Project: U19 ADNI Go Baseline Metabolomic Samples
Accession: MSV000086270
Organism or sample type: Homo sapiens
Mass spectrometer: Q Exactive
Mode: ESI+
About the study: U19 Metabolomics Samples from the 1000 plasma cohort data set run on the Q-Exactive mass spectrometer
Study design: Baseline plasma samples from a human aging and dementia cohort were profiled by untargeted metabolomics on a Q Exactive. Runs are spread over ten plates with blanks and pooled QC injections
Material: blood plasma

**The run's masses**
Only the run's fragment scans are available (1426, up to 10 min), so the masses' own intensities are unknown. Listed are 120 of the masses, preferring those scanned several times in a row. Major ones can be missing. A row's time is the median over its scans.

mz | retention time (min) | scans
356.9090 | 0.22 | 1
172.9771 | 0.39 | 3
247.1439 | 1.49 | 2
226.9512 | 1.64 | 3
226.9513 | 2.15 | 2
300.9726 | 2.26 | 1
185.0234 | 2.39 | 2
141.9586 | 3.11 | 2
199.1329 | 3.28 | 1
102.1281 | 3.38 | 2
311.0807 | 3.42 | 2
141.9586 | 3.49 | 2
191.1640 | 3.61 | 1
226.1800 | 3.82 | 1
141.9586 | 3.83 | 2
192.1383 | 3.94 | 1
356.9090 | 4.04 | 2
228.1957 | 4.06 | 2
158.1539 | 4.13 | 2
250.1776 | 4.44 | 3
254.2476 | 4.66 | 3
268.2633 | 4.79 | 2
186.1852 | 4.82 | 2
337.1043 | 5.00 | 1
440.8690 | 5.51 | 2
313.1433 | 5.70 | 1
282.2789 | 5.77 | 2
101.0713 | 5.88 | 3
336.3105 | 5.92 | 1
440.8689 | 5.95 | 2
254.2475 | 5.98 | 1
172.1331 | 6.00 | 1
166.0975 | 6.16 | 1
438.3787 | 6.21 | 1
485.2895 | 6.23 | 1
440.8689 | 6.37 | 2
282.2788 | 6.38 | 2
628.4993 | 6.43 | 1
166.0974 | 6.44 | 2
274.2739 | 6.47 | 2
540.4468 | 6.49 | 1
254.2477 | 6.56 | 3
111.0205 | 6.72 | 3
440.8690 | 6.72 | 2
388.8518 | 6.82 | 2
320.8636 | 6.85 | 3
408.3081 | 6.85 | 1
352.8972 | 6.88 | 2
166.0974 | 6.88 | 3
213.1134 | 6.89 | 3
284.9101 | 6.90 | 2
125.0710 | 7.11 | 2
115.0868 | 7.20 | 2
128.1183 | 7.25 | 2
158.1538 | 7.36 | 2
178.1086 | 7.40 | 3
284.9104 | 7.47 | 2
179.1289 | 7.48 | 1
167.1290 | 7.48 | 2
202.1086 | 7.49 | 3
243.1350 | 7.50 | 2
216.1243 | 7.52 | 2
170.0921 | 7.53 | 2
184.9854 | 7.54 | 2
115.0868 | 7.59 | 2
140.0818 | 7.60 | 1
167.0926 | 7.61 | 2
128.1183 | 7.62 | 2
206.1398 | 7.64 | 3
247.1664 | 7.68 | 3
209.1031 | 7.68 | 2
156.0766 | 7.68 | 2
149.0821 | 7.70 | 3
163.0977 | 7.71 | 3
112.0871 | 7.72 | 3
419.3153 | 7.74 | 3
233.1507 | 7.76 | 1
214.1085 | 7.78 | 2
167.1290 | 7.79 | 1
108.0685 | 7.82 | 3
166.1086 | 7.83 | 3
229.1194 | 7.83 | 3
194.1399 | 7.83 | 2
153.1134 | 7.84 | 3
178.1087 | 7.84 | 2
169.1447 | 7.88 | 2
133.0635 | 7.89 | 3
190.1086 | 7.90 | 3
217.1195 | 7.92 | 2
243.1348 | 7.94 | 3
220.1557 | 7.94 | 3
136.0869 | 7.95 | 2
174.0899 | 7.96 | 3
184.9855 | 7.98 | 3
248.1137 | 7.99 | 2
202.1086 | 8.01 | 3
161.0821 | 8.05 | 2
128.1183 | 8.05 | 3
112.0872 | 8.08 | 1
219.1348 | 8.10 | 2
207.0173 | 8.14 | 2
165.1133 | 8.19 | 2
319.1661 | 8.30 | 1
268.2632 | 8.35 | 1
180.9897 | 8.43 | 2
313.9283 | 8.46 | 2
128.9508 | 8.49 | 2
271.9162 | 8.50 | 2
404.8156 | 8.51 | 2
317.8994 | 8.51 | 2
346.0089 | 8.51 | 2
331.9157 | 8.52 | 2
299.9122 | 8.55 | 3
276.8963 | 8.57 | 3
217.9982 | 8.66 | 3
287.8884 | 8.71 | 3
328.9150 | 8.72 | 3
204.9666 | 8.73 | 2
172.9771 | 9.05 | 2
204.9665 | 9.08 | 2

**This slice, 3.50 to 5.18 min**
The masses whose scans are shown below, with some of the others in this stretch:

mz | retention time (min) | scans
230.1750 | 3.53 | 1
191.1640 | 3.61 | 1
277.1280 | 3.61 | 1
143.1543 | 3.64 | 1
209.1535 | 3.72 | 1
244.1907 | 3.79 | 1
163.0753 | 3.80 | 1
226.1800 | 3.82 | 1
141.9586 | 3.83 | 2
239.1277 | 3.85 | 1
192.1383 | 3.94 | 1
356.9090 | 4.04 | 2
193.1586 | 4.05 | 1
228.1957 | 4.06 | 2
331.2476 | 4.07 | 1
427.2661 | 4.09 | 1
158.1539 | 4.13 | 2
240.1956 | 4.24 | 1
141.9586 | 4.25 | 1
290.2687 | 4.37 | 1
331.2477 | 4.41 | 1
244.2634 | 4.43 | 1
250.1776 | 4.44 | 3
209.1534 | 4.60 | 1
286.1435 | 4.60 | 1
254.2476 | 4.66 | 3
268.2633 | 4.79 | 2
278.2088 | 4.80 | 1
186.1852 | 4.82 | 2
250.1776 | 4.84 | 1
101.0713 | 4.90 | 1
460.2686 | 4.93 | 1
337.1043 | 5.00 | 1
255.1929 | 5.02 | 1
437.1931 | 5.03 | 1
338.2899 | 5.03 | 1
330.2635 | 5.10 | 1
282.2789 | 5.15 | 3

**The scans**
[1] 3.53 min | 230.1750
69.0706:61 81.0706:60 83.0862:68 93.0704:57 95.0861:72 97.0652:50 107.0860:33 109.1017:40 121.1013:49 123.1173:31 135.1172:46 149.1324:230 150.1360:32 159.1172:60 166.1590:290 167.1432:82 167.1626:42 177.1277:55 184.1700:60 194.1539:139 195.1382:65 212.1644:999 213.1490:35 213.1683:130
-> Ion C12H24NO3+, likely [M+H]+ of C12H23NO3; structure open. Estimated probability 0.97. Likely class: Fatty Acyls.
Possible structures for C12H23NO3 [M+H]+ (probability): 12-amino-12-oxododecanoic acid, NC(=O)CCCCCCCCCCC(=O)O (in silico): 0.21; none of these: 0.79
Peaks: m/z 69.0706 C5H9+; m/z 81.0706 C6H9+; m/z 83.0862 C6H11+; m/z 93.0704 C7H9+; m/z 95.0861 C7H11+; m/z 97.0652 C6H9O+; m/z 109.1017 C8H13+; m/z 121.1013 C9H13+; m/z 135.1172 C10H15+; m/z 149.1324 C11H17+; m/z 159.1172 C12H15+; m/z 166.1590 C11H20N+; m/z 167.1432 C11H19O+; m/z 177.1277 C12H17O+; m/z 184.1700 C11H22NO+; m/z 194.1539 C12H20NO+; m/z 195.1382 C12H19O2+; m/z 212.1644 C12H22NO2+

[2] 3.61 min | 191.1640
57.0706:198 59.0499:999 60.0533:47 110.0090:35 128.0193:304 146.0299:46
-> Ion C10H23O3+, likely [M+H]+ of C10H22O3; structure open. Estimated probability 0.92. Likely class: Organooxygen compounds.
Possible structures for C10H22O3 [M+H]+ (probability): 1-(1-butoxypropan-2-yloxy)propan-2-ol, CCCCOCC(C)OCC(C)O: 0.27; 2-(2-butoxypropoxy)propan-1-ol, CCCCOC(C)COC(C)CO: 0.05; 3-(3-butoxypropoxy)propan-1-ol, CCCCOCCCOCCCO (in silico): 0.03; 1-(2-butoxypropoxy)propan-2-ol, CCCCOC(C)COCC(C)O: 0.03; none of these: 0.62
Peaks: m/z 57.0706 C4H9+; m/z 59.0499 C3H7O+

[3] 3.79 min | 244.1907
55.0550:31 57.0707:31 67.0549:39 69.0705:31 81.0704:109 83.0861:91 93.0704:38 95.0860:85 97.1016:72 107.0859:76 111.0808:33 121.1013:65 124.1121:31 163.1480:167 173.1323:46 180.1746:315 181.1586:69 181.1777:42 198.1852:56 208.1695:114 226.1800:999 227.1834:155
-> Ion C13H26NO3+, likely [M+H]+ of C13H25NO3; structure open. Estimated probability 0.98. Likely class: Fatty Acyls.
Possible structures for C13H25NO3 [M+H]+ (probability): 13-amino-13-oxotridecanoic acid, NC(=O)CCCCCCCCCCCC(=O)O (in silico): 0.21; none of these: 0.79
Peaks: m/z 81.0704 C6H9+; m/z 83.0861 C6H11+; m/z 95.0860 C7H11+; m/z 97.1016 C7H13+; m/z 107.0859 C8H11+; m/z 121.1013 C9H13+; m/z 163.1480 C12H19+; m/z 173.1323 C13H17+; m/z 180.1746 C12H22N+; m/z 181.1586 C12H21O+; m/z 198.1852 C12H24NO+; m/z 208.1695 C13H22NO+; m/z 226.1800 C13H24NO2+

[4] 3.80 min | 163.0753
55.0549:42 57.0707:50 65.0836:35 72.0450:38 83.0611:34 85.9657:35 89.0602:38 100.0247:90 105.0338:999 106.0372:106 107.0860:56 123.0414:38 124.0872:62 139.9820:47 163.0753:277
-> Composition C10H11O2+; not identified further. Estimated probability 0.94.
Peaks: m/z 55.0549 C4H7+; m/z 105.0338 C7H5O+; m/z 107.0860 C8H11+; m/z 163.0753 precursor

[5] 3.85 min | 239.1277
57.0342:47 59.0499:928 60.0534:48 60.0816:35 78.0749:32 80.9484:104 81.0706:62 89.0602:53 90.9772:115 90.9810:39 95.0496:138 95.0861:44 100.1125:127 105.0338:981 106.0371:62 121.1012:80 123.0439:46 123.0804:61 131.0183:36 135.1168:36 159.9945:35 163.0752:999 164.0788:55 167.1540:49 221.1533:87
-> Ion C13H19O4+, likely [M+H]+ of C13H18O4; structure open. Estimated probability 0.97. Likely class: Benzene and substituted derivatives.
Possible structures for C13H18O4 [M+H]+ (probability): 1-(1-hydroxypropan-2-yloxy)propan-2-yl benzoate, CC(CO)OCC(C)OC(=O)c1ccccc1: 0.05; 3-(3-hydroxypropoxy)propyl benzoate, O=C(OCCCOCCCO)c1ccccc1: 0.04; 1-(2-hydroxypropoxy)propan-2-yl benzoate, CC(O)COCC(C)OC(=O)c1ccccc1: 0.03; none of these: 0.88
Peaks: m/z 57.0342 C3H5O+; m/z 59.0499 C3H7O+; m/z 81.0706 C6H9+; m/z 89.0602 C4H9O2+; m/z 95.0496 C6H7O+; m/z 95.0861 C7H11+; m/z 105.0338 C7H5O+; m/z 121.1012 C9H13+; m/z 123.0439 C7H7O2+; m/z 123.0804 C8H11O+; m/z 163.0752 C10H11O2+

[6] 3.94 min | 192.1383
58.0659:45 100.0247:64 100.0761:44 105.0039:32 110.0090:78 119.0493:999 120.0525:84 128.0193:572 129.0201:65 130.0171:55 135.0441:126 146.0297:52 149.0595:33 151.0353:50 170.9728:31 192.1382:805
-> Composition C12H18NO+; not identified further. Estimated probability 1.00. Likely class: Benzene and substituted derivatives.
Peaks: m/z 58.0659 C3H8N+; m/z 100.0761 C5H10NO+; m/z 119.0493 C8H7O+; m/z 192.1382 precursor

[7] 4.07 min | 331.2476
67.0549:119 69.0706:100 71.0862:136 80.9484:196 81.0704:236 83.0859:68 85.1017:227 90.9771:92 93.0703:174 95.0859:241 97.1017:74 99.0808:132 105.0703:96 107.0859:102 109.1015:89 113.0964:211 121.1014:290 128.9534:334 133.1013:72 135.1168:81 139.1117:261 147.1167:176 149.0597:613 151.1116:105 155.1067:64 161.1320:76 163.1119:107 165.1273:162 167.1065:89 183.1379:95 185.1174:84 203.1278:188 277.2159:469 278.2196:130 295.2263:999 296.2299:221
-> Ion C18H35O5+, likely [M+H]+ of C18H34O5; structure open. Estimated probability 0.97.
Peaks: m/z 67.0549 C5H7+; m/z 69.0706 C5H9+; m/z 71.0862 C5H11+; m/z 81.0704 C6H9+; m/z 83.0859 C6H11+; m/z 85.1017 C6H13+; m/z 93.0703 C7H9+; m/z 95.0859 C7H11+; m/z 97.1017 C7H13+; m/z 99.0808 C6H11O+; m/z 105.0703 C8H9+; m/z 107.0859 C8H11+; m/z 109.1015 C8H13+; m/z 113.0964 C7H13O+; m/z 121.1014 C9H13+; m/z 133.1013 C10H13+; m/z 135.1168 C10H15+; m/z 139.1117 C9H15O+; m/z 147.1167 C11H15+; m/z 149.0597 C9H9O2+; m/z 151.1116 C10H15O+; m/z 155.1067 C9H15O2+; m/z 161.1320 C12H17+; m/z 163.1119 C11H15O+; m/z 165.1273 C11H17O+; m/z 167.1065 C10H15O2+; m/z 183.1379 C11H19O2+; m/z 185.1174 C10H17O3+; m/z 203.1278 C10H19O4+; m/z 277.2159 C18H29O2+; m/z 295.2263 C18H31O3+

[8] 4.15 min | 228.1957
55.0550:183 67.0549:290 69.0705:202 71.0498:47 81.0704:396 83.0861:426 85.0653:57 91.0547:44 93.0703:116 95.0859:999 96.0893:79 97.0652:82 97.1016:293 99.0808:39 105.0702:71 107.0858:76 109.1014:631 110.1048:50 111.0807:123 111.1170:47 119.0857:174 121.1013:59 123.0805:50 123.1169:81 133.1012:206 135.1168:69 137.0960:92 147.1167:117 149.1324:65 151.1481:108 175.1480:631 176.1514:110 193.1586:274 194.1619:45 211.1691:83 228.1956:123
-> Composition C13H26NO2+; not identified further. Estimated probability 1.00. Likely class: Fatty Acyls.
Peaks: m/z 55.0550 C4H7+; m/z 67.0549 C5H7+; m/z 69.0705 C5H9+; m/z 71.0498 C4H7O+; m/z 81.0704 C6H9+; m/z 83.0861 C6H11+; m/z 85.0653 C5H9O+; m/z 91.0547 C7H7+; m/z 93.0703 C7H9+; m/z 95.0859 C7H11+; m/z 97.0652 C6H9O+; m/z 97.1016 C7H13+; m/z 105.0702 C8H9+; m/z 107.0858 C8H11+; m/z 109.1014 C8H13+; m/z 111.0807 C7H11O+; m/z 111.1170 C8H15+; m/z 119.0857 C9H11+; m/z 121.1013 C9H13+; m/z 123.0805 C8H11O+; m/z 123.1169 C9H15+; m/z 133.1012 C10H13+; m/z 135.1168 C10H15+; m/z 147.1167 C11H15+; m/z 149.1324 C11H17+; m/z 151.1481 C11H19+; m/z 175.1480 C13H19+; m/z 193.1586 C13H21O+; m/z 211.1691 C13H23O2+; m/z 228.1956 precursor

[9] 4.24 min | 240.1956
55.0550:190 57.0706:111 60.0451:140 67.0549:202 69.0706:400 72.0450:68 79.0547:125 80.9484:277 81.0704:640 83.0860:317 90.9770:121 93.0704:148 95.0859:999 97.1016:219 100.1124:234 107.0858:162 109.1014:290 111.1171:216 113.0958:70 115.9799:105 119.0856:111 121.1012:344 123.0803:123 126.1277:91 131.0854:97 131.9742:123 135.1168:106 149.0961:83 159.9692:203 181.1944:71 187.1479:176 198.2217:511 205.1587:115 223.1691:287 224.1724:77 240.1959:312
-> Composition C14H26NO2+; not identified further. Estimated probability 0.99.
Peaks: m/z 55.0550 C4H7+; m/z 57.0706 C4H9+; m/z 67.0549 C5H7+; m/z 69.0706 C5H9+; m/z 79.0547 C6H7+; m/z 81.0704 C6H9+; m/z 83.0860 C6H11+; m/z 93.0704 C7H9+; m/z 95.0859 C7H11+; m/z 97.1016 C7H13+; m/z 107.0858 C8H11+; m/z 109.1014 C8H13+; m/z 111.1171 C8H15+; m/z 113.0958 C7H13O+; m/z 119.0856 C9H11+; m/z 121.1012 C9H13+; m/z 123.0803 C8H11O+; m/z 131.0854 C10H11+; m/z 135.1168 C10H15+; m/z 181.1944 C13H25+; m/z 187.1479 C14H19+; m/z 205.1587 C14H21O+; m/z 223.1691 C14H23O2+; m/z 240.1959 precursor

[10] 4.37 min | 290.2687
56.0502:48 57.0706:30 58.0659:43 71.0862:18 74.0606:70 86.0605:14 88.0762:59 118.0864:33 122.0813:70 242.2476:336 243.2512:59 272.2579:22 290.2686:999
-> Composition C16H36NO3+; not identified further. Estimated probability 0.99. Likely class: Organonitrogen compounds.
Peaks: m/z 56.0502 C3H6N+; m/z 57.0706 C4H9+; m/z 58.0659 C3H8N+; m/z 71.0862 C5H11+; m/z 74.0606 C3H8NO+; m/z 86.0605 C4H8NO+; m/z 88.0762 C4H10NO+; m/z 118.0864 C5H12NO2+; m/z 122.0813 C4H12NO3+; m/z 242.2476 C15H32NO+; m/z 272.2579 C16H34NO2+; m/z 290.2686 precursor

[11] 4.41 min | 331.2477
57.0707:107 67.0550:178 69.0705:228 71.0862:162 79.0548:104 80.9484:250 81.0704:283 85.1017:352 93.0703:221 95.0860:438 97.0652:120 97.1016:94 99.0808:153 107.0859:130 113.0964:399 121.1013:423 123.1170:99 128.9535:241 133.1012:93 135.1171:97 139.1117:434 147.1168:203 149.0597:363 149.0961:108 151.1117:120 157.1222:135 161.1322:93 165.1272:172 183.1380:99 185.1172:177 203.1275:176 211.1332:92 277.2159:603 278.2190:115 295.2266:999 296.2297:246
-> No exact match. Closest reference: FA 18:1;O2 ([M+H]+ 315.2530), shifted by +15.9949 (+O). Likely C18H34O5, observed as [M+H]+. The formula is firmer than the structure.
Peaks: m/z 57.0707 C4H9+; m/z 67.0550 C5H7+; m/z 69.0705 C5H9+; m/z 71.0862 C5H11+; m/z 79.0548 C6H7+; m/z 81.0704 C6H9+; m/z 85.1017 C6H13+; m/z 93.0703 C7H9+; m/z 95.0860 C7H11+; m/z 97.0652 C6H9O+; m/z 97.1016 C7H13+; m/z 99.0808 C6H11O+; m/z 107.0859 C8H11+; m/z 113.0964 C7H13O+; m/z 121.1013 C9H13+; m/z 123.1170 C9H15+; m/z 133.1012 C10H13+; m/z 135.1171 C10H15+; m/z 139.1117 C9H15O+; m/z 147.1168 C11H15+; m/z 149.0597 C9H9O2+; m/z 149.0961 C10H13O+; m/z 151.1117 C10H15O+; m/z 161.1322 C12H17+; m/z 165.1272 C11H17O+; m/z 183.1380 C11H19O2+; m/z 203.1275 C10H19O4+; m/z 277.2159 C18H29O2+; m/z 295.2266 C18H31O3+

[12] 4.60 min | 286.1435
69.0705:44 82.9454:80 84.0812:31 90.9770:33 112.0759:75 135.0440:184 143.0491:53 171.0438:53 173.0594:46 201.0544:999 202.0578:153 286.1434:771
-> [M+H]+, C17H19NO3, O=C(C=CC=Cc1ccc2c(c1)OCO2)N1CCCCC1, Piperine [level 2]. Class: Alkaloids and derivatives.
Peaks: m/z 69.0705 C5H9+; m/z 84.0812 C5H10N+ tetrahydropyridinium (piperidine type); m/z 112.0759 C6H10NO+ (*C(=O)N1CCCCC1); m/z 135.0440 C8H7O2+; m/z 143.0491 C10H7O+; m/z 171.0438 C11H7O2+; m/z 173.0594 C11H9O2+ (*C=CC=Cc1ccc2c(c1)OCO2); m/z 201.0544 C12H9O3+ (*C(=O)C=CC=Cc1ccc2c(c1)OCO2); m/z 286.1434 precursor

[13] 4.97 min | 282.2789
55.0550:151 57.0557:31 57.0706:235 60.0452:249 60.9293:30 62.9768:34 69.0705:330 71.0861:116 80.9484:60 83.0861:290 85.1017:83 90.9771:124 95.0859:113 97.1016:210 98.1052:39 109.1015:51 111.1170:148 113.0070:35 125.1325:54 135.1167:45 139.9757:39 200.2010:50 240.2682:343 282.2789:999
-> Composition C18H36NO+; not identified further. Estimated probability 1.00.
Possible structures (probability): N-[(E)-hexadec-2-enyl]acetamide, CCCCCCCCCCCCCC=CCNC(C)=O as [M+H]+: 0.44; N-[(2S,3R)-3-hydroxyhexadecan-2-yl]acetamide, CCCCCCCCCCCCCC(O)C(C)NC(C)=O as [M+H-H2O]+: 0.08; none of these: 0.48
Peaks: m/z 55.0550 C4H7+; m/z 57.0706 C4H9+; m/z 60.0452 C2H6NO+; m/z 69.0705 C5H9+; m/z 71.0861 C5H11+; m/z 83.0861 C6H11+; m/z 85.1017 C6H13+; m/z 95.0859 C7H11+; m/z 97.1016 C7H13+; m/z 109.1015 C8H13+; m/z 111.1170 C8H15+; m/z 125.1325 C9H17+; m/z 135.1167 C10H15+; m/z 200.2010 C12H26NO+; m/z 240.2682 C16H34N+; m/z 282.2789 precursor

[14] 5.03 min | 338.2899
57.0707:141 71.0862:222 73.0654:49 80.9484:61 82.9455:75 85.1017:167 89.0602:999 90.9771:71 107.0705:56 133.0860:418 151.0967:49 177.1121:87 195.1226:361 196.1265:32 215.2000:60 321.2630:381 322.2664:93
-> Ion C17H40NO5+, likely [M+NH4]+ of C17H36O5; structure open. Estimated probability 1.00. Likely class: Organooxygen compounds.
Possible structures for C17H36O5 [M+NH4]+ (probability): 2-[2-[2-(2-nonoxyethoxy)ethoxy]ethoxy]ethanol, CCCCCCCCCOCCOCCOCCOCCO: 0.29; 2-[2-[2-[2-(7-methyloctoxy)ethoxy]ethoxy]ethoxy]ethanol, CC(C)CCCCCCOCCOCCOCCOCCO: 0.18; 2-[2-[2-[2-(6-methyloctoxy)ethoxy]ethoxy]ethoxy]ethanol, CCC(C)CCCCCOCCOCCOCCOCCO: 0.09; none of these: 0.44
Peaks: m/z 57.0707 C4H9+; m/z 71.0862 C5H11+; m/z 73.0654 C4H9O+; m/z 85.1017 C6H13+; m/z 107.0705 C4H11O3+; m/z 151.0967 C6H15O4+; m/z 195.1226 C8H19O5+; m/z 321.2630 C17H37O5+

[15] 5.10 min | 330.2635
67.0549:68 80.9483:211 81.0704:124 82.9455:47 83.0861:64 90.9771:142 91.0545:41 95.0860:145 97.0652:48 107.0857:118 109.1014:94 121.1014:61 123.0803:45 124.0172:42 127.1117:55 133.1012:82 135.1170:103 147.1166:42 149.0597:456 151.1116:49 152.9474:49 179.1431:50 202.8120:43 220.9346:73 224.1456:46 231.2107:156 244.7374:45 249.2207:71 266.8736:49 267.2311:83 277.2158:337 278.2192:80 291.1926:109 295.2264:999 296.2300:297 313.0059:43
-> Ion C18H36NO4+, likely [M+NH4]+ of C18H32O4; structure open. Estimated probability 0.96.
Peaks: m/z 67.0549 C5H7+; m/z 81.0704 C6H9+; m/z 83.0861 C6H11+; m/z 91.0545 C7H7+; m/z 95.0860 C7H11+; m/z 97.0652 C6H9O+; m/z 107.0857 C8H11+; m/z 109.1014 C8H13+; m/z 121.1014 C9H13+; m/z 123.0803 C8H11O+; m/z 127.1117 C8H15O+; m/z 133.1012 C10H13+; m/z 135.1170 C10H15+; m/z 147.1166 C11H15+; m/z 149.0597 C9H9O2+; m/z 151.1116 C10H15O+; m/z 179.1431 C12H19O+; m/z 231.2107 C17H27+; m/z 249.2207 C17H29O+; m/z 277.2158 C18H29O2+; m/z 295.2264 C18H31O3+

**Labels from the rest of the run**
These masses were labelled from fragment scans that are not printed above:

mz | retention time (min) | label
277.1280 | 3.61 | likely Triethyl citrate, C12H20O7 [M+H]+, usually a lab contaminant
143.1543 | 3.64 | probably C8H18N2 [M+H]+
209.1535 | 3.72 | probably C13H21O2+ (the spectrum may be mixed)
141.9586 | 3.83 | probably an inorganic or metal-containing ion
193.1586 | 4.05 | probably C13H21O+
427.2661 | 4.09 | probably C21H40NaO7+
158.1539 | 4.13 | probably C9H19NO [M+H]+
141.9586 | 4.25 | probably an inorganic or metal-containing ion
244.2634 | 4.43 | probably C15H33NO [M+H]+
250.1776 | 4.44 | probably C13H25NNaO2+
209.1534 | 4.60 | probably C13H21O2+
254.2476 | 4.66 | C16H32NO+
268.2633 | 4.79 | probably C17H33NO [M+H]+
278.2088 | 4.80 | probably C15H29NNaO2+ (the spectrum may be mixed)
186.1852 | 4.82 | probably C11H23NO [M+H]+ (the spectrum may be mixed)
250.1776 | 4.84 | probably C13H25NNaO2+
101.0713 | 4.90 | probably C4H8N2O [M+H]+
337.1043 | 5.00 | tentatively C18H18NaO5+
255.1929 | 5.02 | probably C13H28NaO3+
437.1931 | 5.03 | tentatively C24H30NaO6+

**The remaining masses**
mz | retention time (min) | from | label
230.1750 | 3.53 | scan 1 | probably C12H23NO3 [M+H]+
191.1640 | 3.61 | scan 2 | probably C10H22O3 [M+H]+
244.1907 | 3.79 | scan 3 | probably C13H25NO3 [M+H]+
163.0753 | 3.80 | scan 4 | C10H11O2+
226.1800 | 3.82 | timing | probably [M+H-H2O]+ of the molecule that gives 244.1907 (C13H25NO3)
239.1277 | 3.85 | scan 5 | probably C13H18O4 [M+H]+
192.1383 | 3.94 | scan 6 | C12H18NO+
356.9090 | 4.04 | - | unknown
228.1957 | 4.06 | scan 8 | C13H26NO2+
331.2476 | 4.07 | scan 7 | probably C18H34O5 [M+H]+
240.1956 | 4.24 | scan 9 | C14H26NO2+
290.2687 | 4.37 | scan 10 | C16H36NO3+
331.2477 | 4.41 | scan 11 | probably C18H34O5 [M+H]+
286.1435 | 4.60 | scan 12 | putatively Piperine, C17H19NO3 [M+H]+
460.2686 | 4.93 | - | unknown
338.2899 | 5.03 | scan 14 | probably C17H36O5 [M+NH4]+
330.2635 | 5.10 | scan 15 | probably C18H32O4 [M+NH4]+
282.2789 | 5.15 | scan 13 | C18H36NO+

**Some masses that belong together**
- At 3.79 min, 2 masses probably come from one molecule, C13H25NO3: 244.1907 [M+H]+ and 226.1800 [M+H-H2O]+.